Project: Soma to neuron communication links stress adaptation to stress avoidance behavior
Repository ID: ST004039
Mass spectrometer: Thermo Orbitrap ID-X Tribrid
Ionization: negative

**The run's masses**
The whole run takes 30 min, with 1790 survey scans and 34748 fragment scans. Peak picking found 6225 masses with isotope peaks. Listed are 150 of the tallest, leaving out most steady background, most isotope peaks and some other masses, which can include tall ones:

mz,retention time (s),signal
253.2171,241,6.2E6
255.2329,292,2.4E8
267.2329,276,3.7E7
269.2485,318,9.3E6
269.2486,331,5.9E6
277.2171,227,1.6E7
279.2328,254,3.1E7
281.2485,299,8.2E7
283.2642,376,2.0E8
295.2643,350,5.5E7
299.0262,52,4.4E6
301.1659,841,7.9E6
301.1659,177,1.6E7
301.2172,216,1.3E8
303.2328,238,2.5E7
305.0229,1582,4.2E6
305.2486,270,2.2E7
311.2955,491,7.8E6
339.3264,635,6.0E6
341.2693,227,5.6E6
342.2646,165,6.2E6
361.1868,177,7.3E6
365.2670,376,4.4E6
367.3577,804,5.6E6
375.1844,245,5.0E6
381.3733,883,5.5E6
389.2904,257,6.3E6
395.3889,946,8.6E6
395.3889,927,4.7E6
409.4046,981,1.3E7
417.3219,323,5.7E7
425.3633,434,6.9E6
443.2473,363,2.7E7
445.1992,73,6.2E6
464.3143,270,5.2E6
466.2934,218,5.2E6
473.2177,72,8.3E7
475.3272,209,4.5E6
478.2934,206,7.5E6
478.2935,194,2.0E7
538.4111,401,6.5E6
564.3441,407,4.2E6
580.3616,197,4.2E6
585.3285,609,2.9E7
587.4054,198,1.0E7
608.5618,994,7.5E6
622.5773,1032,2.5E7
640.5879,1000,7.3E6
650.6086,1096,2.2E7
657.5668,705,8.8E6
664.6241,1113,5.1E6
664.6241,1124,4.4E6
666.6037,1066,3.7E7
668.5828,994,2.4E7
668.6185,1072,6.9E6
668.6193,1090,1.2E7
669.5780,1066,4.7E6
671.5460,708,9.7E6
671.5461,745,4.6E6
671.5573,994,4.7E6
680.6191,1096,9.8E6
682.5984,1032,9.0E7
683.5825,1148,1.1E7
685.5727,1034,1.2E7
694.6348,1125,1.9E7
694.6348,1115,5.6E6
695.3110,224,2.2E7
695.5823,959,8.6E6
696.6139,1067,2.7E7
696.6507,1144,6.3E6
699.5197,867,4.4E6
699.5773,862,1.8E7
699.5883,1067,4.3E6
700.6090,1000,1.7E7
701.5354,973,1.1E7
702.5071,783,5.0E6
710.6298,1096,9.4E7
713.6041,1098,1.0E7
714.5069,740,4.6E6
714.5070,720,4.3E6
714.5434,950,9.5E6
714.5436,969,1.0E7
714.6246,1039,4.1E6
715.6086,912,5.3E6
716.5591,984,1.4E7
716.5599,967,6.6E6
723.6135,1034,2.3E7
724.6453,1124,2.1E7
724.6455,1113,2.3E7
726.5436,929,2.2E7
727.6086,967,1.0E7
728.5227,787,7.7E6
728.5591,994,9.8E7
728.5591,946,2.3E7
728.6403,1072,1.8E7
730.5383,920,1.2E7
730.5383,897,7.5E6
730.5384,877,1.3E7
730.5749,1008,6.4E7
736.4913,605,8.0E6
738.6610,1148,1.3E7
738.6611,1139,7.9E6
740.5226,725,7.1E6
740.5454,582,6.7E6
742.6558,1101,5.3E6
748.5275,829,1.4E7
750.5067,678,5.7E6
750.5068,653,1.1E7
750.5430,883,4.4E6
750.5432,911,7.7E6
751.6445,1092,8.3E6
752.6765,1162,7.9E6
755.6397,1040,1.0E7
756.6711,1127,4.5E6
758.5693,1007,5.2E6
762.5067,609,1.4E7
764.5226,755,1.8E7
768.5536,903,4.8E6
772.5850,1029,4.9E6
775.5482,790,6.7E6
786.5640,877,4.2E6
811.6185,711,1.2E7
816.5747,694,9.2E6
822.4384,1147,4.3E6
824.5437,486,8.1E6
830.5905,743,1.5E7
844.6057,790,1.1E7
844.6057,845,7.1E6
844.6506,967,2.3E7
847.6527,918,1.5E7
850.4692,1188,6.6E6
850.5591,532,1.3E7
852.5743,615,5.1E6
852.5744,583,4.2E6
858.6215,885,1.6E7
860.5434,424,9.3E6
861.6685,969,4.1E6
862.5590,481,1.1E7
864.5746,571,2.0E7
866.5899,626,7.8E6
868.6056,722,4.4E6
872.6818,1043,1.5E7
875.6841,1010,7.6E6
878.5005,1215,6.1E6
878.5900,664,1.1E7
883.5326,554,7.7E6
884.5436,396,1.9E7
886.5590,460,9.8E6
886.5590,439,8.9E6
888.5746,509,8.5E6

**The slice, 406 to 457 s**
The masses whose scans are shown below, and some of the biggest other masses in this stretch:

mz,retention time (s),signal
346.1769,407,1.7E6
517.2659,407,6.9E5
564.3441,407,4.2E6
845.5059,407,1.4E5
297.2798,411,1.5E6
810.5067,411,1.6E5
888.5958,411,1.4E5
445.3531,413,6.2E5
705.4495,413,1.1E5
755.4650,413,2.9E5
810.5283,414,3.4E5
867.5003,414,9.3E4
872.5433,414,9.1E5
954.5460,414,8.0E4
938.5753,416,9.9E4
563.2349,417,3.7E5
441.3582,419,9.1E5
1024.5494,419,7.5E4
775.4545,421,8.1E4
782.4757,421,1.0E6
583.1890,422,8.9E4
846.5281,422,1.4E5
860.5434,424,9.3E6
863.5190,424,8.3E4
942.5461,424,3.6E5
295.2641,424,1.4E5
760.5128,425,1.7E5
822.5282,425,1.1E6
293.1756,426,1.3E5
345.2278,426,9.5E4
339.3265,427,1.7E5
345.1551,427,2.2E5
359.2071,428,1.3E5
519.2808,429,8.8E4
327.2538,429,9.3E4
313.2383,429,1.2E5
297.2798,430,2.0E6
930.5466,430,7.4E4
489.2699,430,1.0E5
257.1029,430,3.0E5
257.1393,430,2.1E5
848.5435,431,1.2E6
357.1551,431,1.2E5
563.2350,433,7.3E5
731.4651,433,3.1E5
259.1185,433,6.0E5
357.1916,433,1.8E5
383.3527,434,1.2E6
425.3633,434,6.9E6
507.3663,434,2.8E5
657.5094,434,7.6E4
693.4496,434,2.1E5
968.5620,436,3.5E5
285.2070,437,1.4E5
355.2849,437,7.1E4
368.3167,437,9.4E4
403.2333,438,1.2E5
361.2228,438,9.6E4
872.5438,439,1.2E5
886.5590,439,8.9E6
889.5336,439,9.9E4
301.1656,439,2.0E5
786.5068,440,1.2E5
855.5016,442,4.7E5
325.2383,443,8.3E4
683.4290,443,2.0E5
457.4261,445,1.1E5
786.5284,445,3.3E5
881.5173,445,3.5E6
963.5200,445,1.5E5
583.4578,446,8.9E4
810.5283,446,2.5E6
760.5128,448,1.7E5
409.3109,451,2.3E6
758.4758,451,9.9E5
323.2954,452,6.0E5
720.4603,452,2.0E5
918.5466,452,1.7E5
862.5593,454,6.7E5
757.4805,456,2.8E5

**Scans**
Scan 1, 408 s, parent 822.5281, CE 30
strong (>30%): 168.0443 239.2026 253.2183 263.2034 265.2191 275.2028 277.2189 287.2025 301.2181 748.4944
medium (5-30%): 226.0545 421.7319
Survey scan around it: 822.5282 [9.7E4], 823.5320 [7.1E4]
Lipid: PC 35:6 (C43H74NO8P, [M+CH3COO]-). Only the total of carbons and double bonds is known.
Fragment ions: m/z 301.2181 C20H29O2-; m/z 287.2025 C19H27O2-

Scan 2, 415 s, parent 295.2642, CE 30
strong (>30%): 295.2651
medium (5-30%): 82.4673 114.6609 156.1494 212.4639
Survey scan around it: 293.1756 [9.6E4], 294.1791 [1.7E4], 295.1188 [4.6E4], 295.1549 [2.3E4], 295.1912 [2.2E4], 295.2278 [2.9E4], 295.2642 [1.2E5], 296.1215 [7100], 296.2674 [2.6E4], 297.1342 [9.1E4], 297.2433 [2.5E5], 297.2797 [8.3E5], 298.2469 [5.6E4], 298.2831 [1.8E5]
Tentative composition C19H35O2-. This scan alone may not settle the call. The spectrum may be mixed.

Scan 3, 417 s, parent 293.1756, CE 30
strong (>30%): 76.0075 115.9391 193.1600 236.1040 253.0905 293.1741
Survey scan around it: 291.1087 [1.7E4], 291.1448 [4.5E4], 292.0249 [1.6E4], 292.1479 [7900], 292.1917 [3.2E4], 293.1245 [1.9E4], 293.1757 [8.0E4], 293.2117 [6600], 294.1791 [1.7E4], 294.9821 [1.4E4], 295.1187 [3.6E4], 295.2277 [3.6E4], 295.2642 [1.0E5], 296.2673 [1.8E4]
Composition C17H25O4-; not identified further.

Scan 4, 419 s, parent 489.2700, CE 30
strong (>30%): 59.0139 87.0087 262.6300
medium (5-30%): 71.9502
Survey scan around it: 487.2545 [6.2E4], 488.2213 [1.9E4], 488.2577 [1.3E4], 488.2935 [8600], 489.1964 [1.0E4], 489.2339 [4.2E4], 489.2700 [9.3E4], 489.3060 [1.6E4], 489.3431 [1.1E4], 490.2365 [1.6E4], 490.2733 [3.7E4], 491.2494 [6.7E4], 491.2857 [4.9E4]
Tentative composition C24H41O10-. This ion alone may not settle the call. Confidence 0.87.
Fragment ions: m/z 87.0087 C3H3O3-; m/z 59.0139 C2H3O2-

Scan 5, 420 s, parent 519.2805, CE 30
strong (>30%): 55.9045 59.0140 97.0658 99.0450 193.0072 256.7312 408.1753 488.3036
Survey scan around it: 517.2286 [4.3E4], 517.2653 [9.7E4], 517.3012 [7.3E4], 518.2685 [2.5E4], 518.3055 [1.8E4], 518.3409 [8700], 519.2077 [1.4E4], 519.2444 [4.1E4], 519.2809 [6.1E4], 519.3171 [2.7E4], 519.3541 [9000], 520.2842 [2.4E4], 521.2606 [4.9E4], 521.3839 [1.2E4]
Tentative composition C25H43O11-. This scan alone may not settle the call. Much of the strong signal is not assigned to this ion. The spectrum may be mixed.

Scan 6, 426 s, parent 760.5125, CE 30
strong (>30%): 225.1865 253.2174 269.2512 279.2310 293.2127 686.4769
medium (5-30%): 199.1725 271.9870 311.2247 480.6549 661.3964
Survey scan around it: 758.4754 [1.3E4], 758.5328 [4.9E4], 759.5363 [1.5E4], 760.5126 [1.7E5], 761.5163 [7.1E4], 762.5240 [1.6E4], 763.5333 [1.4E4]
PC 14:1_16:1, C38H72NO8P, [M+CH3COO]-; phosphatidylcholine by its class-specific fragments.
Fragment ions: m/z 686.4769 C37H69NO8P- (loss of C3H6O2); m/z 661.3964 C33H60NO10P-•; m/z 311.2247 C21H29NO-•; m/z 293.2127 C18H29O3-; m/z 253.2174 C16H29O2-; m/z 225.1865 C14H25O2-

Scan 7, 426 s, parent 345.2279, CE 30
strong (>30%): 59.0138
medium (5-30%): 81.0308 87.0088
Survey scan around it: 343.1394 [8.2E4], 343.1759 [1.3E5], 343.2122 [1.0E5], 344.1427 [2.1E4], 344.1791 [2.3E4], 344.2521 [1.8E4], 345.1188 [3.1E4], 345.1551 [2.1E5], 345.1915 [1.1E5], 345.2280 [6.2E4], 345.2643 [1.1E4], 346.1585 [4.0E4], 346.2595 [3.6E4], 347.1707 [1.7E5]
Composition C18H33O6-; not identified further. Confidence 0.98.
Fragment ions: m/z 87.0088 C3H3O3-; m/z 59.0138 C2H3O2-

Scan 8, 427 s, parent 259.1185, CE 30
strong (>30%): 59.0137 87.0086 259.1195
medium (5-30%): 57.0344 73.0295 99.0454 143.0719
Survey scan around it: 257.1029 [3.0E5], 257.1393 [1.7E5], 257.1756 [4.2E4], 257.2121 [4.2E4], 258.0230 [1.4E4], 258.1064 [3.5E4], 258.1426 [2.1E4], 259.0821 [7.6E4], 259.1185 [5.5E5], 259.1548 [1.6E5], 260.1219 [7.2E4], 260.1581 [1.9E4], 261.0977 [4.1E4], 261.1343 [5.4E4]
Composition C12H19O6-; not identified further. Confidence 1.00.
Fragment ions: m/z 259.1195 C12H19O6- (precursor); m/z 143.0719 C7H11O3-; m/z 99.0454 C5H7O2-; m/z 87.0086 C3H3O3-; m/z 73.0295 C3H5O2-; m/z 59.0137 C2H3O2-; m/z 57.0344 C3H5O-

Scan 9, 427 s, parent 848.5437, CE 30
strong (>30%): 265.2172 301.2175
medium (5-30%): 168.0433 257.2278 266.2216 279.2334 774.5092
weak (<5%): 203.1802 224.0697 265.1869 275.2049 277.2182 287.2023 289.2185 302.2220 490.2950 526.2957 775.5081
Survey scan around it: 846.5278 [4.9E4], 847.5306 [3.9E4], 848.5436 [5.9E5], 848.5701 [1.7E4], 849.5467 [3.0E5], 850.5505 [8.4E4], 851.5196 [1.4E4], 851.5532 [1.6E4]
phosphatidylcholine; PC 17:2_20:5; C45H76NO8P; [M+CH3COO]-. Double-bond positions are not determined.
Fragment ions: m/z 774.5092 C44H73NO8P- (loss of C3H6O2); m/z 301.2175 C20H29O2-; m/z 279.2334 C18H31O2-; m/z 277.2182 C18H29O2-; m/z 265.2172 C17H29O2-; m/z 257.2278 C19H29-; m/z 168.0433 C4H11NO4P-

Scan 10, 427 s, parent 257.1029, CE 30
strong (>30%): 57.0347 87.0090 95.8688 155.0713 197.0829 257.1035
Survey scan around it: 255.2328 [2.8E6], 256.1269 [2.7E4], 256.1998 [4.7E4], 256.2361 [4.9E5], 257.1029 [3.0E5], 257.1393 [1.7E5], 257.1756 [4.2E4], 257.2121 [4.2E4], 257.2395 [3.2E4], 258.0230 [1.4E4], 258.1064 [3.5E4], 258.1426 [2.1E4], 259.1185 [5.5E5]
Composition C12H17O6-; not identified further. Confidence 0.97.
Fragment ions: m/z 257.1035 C12H17O6- (precursor); m/z 155.0713 C8H11O3-; m/z 87.0090 C3H3O3-; m/z 57.0347 C3H5O-

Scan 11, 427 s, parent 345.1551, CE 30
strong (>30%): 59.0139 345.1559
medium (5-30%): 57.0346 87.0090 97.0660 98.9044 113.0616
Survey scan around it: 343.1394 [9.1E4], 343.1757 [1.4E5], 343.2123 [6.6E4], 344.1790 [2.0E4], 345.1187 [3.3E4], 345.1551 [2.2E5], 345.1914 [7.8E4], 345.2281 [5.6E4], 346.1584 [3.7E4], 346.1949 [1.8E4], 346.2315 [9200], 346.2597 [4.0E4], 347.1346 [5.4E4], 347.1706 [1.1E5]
Composition C16H25O8-; not identified further. Confidence 0.97.
Fragment ions: m/z 345.1559 C16H25O8- (precursor); m/z 113.0616 C6H9O2-; m/z 97.0660 C6H9O-; m/z 87.0090 C3H3O3-; m/z 59.0139 C2H3O2-; m/z 57.0346 C3H5O-

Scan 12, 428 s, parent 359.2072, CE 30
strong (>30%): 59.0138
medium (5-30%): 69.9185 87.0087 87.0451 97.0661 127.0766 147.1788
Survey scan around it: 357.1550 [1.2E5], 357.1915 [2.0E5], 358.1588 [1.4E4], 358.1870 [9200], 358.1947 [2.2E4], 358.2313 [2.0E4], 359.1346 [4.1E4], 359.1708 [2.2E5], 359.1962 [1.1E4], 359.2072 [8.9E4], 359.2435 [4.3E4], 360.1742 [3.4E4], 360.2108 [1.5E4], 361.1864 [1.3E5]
Composition C18H31O7-; not identified further. Confidence 0.94.
Fragment ions: m/z 127.0766 C7H11O2-; m/z 97.0661 C6H9O-; m/z 87.0451 C4H7O2-; m/z 87.0087 C3H3O3-; m/z 59.0138 C2H3O2-

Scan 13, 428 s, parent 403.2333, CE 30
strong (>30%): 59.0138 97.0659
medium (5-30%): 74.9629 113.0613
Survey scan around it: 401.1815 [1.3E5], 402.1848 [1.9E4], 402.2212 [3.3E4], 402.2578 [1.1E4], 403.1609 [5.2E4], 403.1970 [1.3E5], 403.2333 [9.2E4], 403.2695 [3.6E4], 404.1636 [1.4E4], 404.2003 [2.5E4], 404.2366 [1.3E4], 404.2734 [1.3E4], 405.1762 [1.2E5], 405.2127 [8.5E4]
Composition C20H35O8-; not identified further. Confidence 0.91.
Fragment ions: m/z 113.0613 C6H9O2-; m/z 97.0659 C6H9O-; m/z 59.0138 C2H3O2-

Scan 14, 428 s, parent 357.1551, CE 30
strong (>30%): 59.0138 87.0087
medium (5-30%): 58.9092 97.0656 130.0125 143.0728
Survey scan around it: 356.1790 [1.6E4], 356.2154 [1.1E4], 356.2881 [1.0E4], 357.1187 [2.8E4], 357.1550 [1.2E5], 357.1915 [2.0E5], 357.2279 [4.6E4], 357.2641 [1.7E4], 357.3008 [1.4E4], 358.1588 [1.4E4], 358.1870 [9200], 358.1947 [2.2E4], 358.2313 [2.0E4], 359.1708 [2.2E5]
Composition C17H25O8-; not identified further. Confidence 0.96.
Fragment ions: m/z 97.0656 C6H9O-; m/z 87.0087 C3H3O3-; m/z 59.0138 C2H3O2-

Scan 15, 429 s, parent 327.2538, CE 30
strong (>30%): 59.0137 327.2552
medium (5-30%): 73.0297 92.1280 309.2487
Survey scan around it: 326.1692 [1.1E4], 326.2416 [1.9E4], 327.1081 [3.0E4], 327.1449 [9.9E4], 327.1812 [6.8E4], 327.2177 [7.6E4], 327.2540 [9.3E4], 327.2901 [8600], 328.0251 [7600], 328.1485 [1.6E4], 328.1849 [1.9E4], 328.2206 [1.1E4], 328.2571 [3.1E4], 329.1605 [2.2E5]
Composition C19H35O4-; not identified further. Confidence 0.99.
Fragment ions: m/z 327.2552 C19H35O4- (precursor); m/z 73.0297 C3H5O2-; m/z 59.0137 C2H3O2-

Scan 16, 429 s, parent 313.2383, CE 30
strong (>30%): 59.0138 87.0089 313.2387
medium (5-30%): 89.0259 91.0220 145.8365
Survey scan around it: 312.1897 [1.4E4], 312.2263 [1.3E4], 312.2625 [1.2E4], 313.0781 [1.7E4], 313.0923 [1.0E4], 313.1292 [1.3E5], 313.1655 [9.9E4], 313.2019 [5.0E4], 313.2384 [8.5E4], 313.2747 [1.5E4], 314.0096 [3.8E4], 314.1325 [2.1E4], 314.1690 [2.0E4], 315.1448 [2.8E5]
Composition C18H33O4-; not identified further. Confidence 0.90.
Fragment ions: m/z 313.2387 C18H33O4- (precursor); m/z 87.0089 C3H3O3-; m/z 59.0138 C2H3O2-

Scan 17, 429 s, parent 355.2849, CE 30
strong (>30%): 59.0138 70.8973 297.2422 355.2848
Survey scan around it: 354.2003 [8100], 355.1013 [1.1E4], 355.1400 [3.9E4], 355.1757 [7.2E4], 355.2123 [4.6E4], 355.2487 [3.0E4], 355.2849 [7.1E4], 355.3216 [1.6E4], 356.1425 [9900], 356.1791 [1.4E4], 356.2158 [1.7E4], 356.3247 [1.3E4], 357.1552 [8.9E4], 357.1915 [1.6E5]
Composition C21H39O4-; not identified further. Confidence 0.99.
Fragment ions: m/z 355.2848 C21H39O4- (precursor); m/z 59.0138 C2H3O2-

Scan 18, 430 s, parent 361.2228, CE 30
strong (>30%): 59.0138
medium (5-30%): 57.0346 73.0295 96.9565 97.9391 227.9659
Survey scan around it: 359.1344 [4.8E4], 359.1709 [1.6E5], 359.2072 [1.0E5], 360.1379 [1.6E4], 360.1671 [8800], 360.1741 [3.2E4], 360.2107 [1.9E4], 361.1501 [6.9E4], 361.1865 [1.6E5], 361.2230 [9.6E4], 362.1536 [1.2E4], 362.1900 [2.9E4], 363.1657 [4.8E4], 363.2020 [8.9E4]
Composition C18H33O7-; not identified further. Confidence 0.95.
Fragment ions: m/z 73.0295 C3H5O2-; m/z 59.0138 C2H3O2-; m/z 57.0346 C3H5O-

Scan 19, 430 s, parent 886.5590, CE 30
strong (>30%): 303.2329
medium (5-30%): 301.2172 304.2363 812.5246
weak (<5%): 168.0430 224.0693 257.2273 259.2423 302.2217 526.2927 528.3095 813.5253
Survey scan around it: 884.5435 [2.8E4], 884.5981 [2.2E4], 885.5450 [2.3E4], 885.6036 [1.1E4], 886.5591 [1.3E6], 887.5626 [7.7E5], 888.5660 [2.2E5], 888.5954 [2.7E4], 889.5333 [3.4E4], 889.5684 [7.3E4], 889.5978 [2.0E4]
Lipid: PC 20:4_20:5 (C48H78NO8P, [M+CH3COO]-). Chain lengths come from the fragments; sn-positions and double-bond positions are open.
Fragment ions: m/z 812.5246 C47H75NO8P- (loss of C3H6O2); m/z 526.2927 C27H45NO7P-; m/z 303.2329 C20H31O2-; m/z 301.2172 C20H29O2-; m/z 257.2273 C19H29-; m/z 168.0430 C4H11NO4P-

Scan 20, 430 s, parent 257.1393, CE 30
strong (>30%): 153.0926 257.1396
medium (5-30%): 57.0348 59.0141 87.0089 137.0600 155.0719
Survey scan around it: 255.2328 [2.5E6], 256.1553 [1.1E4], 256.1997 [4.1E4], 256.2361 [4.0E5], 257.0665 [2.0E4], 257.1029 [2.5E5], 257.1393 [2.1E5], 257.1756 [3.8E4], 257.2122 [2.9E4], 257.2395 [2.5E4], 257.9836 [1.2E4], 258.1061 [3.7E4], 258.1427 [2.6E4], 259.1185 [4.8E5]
Composition C13H21O5-; not identified further. Confidence 1.00.
Fragment ions: m/z 257.1396 C13H21O5- (precursor); m/z 155.0719 C8H11O3-; m/z 153.0926 C9H13O2-; m/z 137.0600 C8H9O2-; m/z 87.0089 C3H3O3-; m/z 59.0141 C2H3O2-; m/z 57.0348 C3H5O-

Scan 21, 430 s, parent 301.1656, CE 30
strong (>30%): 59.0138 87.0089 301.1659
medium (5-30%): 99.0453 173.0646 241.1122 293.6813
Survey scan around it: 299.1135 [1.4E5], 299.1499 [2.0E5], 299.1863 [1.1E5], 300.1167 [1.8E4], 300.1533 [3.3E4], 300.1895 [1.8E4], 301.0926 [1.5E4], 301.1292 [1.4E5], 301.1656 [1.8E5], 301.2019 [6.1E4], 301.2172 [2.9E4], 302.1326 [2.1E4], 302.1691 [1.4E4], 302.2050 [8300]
Composition C15H25O6-; not identified further. Confidence 0.99.
Fragment ions: m/z 301.1659 C15H25O6- (precursor); m/z 99.0453 C5H7O2-; m/z 87.0089 C3H3O3-; m/z 59.0138 C2H3O2-

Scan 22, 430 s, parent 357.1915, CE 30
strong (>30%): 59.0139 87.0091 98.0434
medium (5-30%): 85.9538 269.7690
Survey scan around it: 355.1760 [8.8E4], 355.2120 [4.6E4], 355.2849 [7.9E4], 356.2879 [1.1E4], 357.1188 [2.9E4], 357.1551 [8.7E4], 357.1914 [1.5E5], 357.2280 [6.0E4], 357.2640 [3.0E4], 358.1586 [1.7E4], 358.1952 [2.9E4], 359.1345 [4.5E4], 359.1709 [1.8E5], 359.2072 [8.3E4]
Composition C18H29O7-; not identified further. Confidence 0.92.
Fragment ions: m/z 87.0091 C3H3O3-; m/z 59.0139 C2H3O2-

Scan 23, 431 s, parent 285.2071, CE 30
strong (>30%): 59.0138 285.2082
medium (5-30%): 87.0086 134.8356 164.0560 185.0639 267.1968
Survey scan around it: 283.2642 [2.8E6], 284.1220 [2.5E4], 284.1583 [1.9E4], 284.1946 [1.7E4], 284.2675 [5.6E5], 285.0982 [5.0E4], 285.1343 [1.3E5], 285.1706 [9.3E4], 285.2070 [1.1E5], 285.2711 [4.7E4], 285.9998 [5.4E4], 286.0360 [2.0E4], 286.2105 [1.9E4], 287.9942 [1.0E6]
Composition C16H29O4-; not identified further. Confidence 1.00.
Fragment ions: m/z 285.2082 C16H29O4- (precursor); m/z 267.1968 C16H27O3- (loss of H2O); m/z 87.0086 C3H3O3-; m/z 59.0138 C2H3O2-

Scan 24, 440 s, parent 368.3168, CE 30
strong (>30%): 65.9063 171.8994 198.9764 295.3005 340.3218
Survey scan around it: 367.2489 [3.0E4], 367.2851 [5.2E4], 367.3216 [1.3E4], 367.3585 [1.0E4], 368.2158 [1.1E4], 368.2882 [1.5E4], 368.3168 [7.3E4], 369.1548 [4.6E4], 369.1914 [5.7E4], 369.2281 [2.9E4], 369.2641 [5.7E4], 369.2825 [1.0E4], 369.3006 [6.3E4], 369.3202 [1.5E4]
Composition C22H42NO3-; not identified further. Confidence 0.92.
Fragment ions: m/z 340.3218 C21H42NO2- (loss of CO); m/z 295.3005 C20H39O- (loss of C2H3NO2)

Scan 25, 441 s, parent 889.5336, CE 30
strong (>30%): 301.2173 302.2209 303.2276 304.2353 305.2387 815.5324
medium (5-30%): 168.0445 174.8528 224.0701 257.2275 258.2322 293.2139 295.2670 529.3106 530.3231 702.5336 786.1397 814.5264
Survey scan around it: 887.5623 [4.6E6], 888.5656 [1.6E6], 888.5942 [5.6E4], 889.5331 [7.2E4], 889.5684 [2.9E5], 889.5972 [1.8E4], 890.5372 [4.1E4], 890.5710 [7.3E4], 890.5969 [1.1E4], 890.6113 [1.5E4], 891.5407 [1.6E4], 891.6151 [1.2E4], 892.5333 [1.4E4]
Appears at about the same time as scan 19, and together they fit one molecule, C48H78NO8P, as [M+CH3COO]- there and [M+NO3]- here. Without that clue: Losses from the precursor: C2H2O3 to 815.5324. No formula scored well. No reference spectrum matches. The spectrum may be mixed.

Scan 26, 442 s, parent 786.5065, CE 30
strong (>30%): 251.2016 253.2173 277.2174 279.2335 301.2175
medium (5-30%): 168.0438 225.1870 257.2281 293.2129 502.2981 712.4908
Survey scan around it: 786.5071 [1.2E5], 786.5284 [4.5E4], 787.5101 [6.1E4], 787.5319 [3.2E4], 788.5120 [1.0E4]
Ion C45H73NO8P-, likely [M-H]- of C45H74NO8P; structure open. Confidence 0.99.
Candidates for C45H74NO8P [M-H]-, with the chance of each: CCC=CCC=CCC=CCC=CCC=CCCCC(=O)OC(COC(=O)CCCCCCCC=CCC=CCC=CCC)COP(=O)(O)OCCN(C)C (0.21); CCC=CCC=CCC=CCC=CCC=CCCCC(=O)OCC(COP(=O)(O)OCCN(C)C)OC(=O)CCCCCCCC=CCC=CCC=CCC (0.14); not listed (0.65)
Fragment ions: m/z 301.2175 C20H29O2-; m/z 293.2129 C18H29O3-; m/z 279.2335 C18H31O2-; m/z 277.2174 C18H29O2-; m/z 257.2281 C19H29-; m/z 253.2173 C16H29O2-; m/z 251.2016 C16H27O2-; m/z 168.0438 C4H11NO4P-

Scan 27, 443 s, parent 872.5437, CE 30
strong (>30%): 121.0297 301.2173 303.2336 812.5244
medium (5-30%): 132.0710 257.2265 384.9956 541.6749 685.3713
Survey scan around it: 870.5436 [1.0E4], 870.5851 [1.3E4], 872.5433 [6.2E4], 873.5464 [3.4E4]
This mass peaks at the same time as that of scan 19, and the two masses fit one molecule, C48H78NO8P, as [M+CH3COO]- there and [M+HCOO]- here. Lipid: PC 20:4_20:5 (C48H78NO8P, [M+HCOO]-). Chain lengths come from the fragments; sn-positions and double-bond positions are open.
Fragment ions: m/z 812.5244 C47H75NO8P- (loss of C2H4O2); m/z 303.2336 C20H31O2-; m/z 301.2173 C20H29O2-; m/z 257.2265 C19H29-; m/z 121.0297 C7H5O2-

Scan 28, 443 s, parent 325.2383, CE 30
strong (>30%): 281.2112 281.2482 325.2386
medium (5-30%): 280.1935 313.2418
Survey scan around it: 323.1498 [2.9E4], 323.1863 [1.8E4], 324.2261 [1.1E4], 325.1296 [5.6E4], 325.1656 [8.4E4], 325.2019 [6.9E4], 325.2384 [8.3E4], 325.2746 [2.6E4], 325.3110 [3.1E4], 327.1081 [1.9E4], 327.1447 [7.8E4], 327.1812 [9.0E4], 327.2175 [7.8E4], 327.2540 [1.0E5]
Composition C19H33O4-; not identified further. Confidence 0.93.
Fragment ions: m/z 325.2386 C19H33O4- (precursor); m/z 281.2482 C18H33O2- (loss of CO2); m/z 281.2112 C17H29O3- (loss of C2H4O)

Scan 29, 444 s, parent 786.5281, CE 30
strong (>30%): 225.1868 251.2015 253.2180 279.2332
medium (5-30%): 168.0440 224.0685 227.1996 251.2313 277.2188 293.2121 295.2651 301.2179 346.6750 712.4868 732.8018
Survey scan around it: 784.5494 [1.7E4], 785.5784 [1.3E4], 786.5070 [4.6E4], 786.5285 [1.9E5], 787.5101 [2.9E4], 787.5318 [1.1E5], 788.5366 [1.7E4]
Ion C42H77NO10P-, likely [M+CH3COO]- of C40H74NO8P; structure open. Confidence 0.95.
Fragment ions: m/z 301.2179 C20H29O2-; m/z 293.2121 C18H29O3-; m/z 279.2332 C18H31O2-; m/z 253.2180 C16H29O2-; m/z 251.2015 C16H27O2-; m/z 225.1868 C14H25O2-; m/z 224.0685 C7H15NO5P-; m/z 168.0440 C4H11NO4P-

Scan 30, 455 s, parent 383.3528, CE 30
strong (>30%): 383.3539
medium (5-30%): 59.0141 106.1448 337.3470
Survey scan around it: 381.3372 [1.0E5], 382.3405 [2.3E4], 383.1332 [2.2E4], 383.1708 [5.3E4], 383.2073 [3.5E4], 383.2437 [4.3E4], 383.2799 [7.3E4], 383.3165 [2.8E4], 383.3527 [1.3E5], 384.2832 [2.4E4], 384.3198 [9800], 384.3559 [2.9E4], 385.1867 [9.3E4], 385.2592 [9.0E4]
Composition C24H47O3-; not identified further. Confidence 0.93.
Fragment ions: m/z 383.3539 C24H47O3- (precursor); m/z 337.3470 C23H45O- (loss of CH2O2); m/z 59.0141 C2H3O2-

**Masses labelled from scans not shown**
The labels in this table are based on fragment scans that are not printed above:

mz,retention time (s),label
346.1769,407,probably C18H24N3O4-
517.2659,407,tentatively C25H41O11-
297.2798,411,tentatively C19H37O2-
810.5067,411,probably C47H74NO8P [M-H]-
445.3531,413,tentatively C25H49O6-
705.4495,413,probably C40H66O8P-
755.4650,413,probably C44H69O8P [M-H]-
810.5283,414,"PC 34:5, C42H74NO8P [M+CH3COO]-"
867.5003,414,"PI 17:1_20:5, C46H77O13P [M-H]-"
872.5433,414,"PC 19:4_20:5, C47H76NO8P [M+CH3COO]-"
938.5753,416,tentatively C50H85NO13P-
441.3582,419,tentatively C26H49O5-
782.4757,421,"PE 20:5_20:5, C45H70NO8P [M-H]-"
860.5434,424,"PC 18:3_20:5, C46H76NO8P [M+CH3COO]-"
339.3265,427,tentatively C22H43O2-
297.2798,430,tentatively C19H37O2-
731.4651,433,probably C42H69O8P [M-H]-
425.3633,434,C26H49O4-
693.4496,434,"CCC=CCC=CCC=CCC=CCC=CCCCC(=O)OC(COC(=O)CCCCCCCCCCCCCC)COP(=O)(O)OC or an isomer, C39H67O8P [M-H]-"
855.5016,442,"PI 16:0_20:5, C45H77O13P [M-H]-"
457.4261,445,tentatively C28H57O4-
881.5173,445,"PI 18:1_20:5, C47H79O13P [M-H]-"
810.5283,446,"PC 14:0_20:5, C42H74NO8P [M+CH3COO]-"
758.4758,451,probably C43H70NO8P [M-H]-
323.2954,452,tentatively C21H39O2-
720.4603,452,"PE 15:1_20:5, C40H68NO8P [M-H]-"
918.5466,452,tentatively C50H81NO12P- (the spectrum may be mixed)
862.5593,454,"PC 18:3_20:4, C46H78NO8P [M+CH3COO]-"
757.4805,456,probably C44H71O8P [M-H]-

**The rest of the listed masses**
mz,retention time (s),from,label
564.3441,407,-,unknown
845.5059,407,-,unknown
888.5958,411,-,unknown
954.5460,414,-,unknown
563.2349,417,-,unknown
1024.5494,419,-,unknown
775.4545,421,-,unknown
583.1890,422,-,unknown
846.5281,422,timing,probably [M+HCOO]- of the molecule that gives 860.5434 (PC 18:3_20:5)
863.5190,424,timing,probably [M+NO3]- of the molecule that gives 860.5434 (PC 18:3_20:5)
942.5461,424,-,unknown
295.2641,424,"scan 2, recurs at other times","tentatively C19H35O2- (the spectrum may be mixed) (perhaps background, or a peak's tail)"
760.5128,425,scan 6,"PC 14:1_16:1, C38H72NO8P [M+CH3COO]-"
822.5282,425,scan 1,"PC 35:6, C43H74NO8P [M+CH3COO]-"
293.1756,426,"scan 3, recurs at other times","probably C17H25O4- (perhaps background, or a peak's tail)"
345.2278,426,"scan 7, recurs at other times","C18H33O6- (perhaps background, or a peak's tail)"
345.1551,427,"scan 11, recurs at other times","C16H25O8- (perhaps background, or a peak's tail)"
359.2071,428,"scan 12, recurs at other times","C18H31O7- (perhaps background, or a peak's tail)"
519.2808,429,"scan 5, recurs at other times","tentatively C25H43O11- (the spectrum may be mixed) (perhaps background, or a peak's tail)"
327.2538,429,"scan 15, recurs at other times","C19H35O4- (perhaps background, or a peak's tail)"
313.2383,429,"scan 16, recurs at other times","C18H33O4- (perhaps background, or a peak's tail)"
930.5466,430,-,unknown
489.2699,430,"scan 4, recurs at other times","tentatively C24H41O10- (perhaps background, or a peak's tail)"
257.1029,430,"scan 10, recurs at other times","C12H17O6- (perhaps background, or a peak's tail)"
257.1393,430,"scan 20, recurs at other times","C13H21O5- (perhaps background, or a peak's tail)"
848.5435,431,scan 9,"PC 17:2_20:5, C45H76NO8P [M+CH3COO]-"
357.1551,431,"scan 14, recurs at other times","C17H25O8- (perhaps background, or a peak's tail)"
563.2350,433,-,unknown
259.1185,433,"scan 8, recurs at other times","C12H19O6- (perhaps background, or a peak's tail)"
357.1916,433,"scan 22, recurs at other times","C18H29O7- (perhaps background, or a peak's tail)"
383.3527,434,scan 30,C24H47O3-
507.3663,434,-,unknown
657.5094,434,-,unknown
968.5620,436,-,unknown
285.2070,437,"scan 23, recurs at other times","C16H29O4- (perhaps background, or a peak's tail)"
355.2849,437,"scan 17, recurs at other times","C21H39O4- (perhaps background, or a peak's tail)"
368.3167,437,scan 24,C22H42NO3-
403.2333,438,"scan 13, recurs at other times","C20H35O8- (perhaps background, or a peak's tail)"
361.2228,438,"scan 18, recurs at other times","C18H33O7- (perhaps background, or a peak's tail)"
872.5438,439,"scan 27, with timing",probably [M+HCOO]- of the molecule that gives 886.5590 (PC 20:4_20:5)
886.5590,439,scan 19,"PC 20:4_20:5, C48H78NO8P [M+CH3COO]-"
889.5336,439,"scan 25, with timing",probably [M+NO3]- of the molecule that gives 886.5590 (PC 20:4_20:5)
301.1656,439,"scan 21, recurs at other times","C15H25O6- (perhaps background, or a peak's tail)"
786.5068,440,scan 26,probably C45H74NO8P [M-H]-
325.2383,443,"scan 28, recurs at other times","C19H33O4- (perhaps background, or a peak's tail)"
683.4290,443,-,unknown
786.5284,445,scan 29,probably C40H74NO8P [M+CH3COO]-
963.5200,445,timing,probably [M-H+CH3COONa]- of the molecule that gives 881.5173 (PI 18:1_20:5)
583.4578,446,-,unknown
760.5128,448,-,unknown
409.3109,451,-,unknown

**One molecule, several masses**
- At 424 s, 3 masses probably come from one molecule, PC 18:3_20:5 (C46H76NO8P): 860.5434 [M+CH3COO]-, 846.5281 [M+HCOO]- and 863.5190 [M+NO3]-.
- At 439 s, 3 masses probably come from one molecule, PC 20:4_20:5 (C48H78NO8P): 886.5590 [M+CH3COO]-, 872.5438 [M+HCOO]- and 889.5336 [M+NO3]-.
- At 445 s, 2 masses probably come from one molecule, PI 18:1_20:5 (C47H79O13P): 881.5173 [M-H]- and 963.5200 [M-H+CH3COONa]-.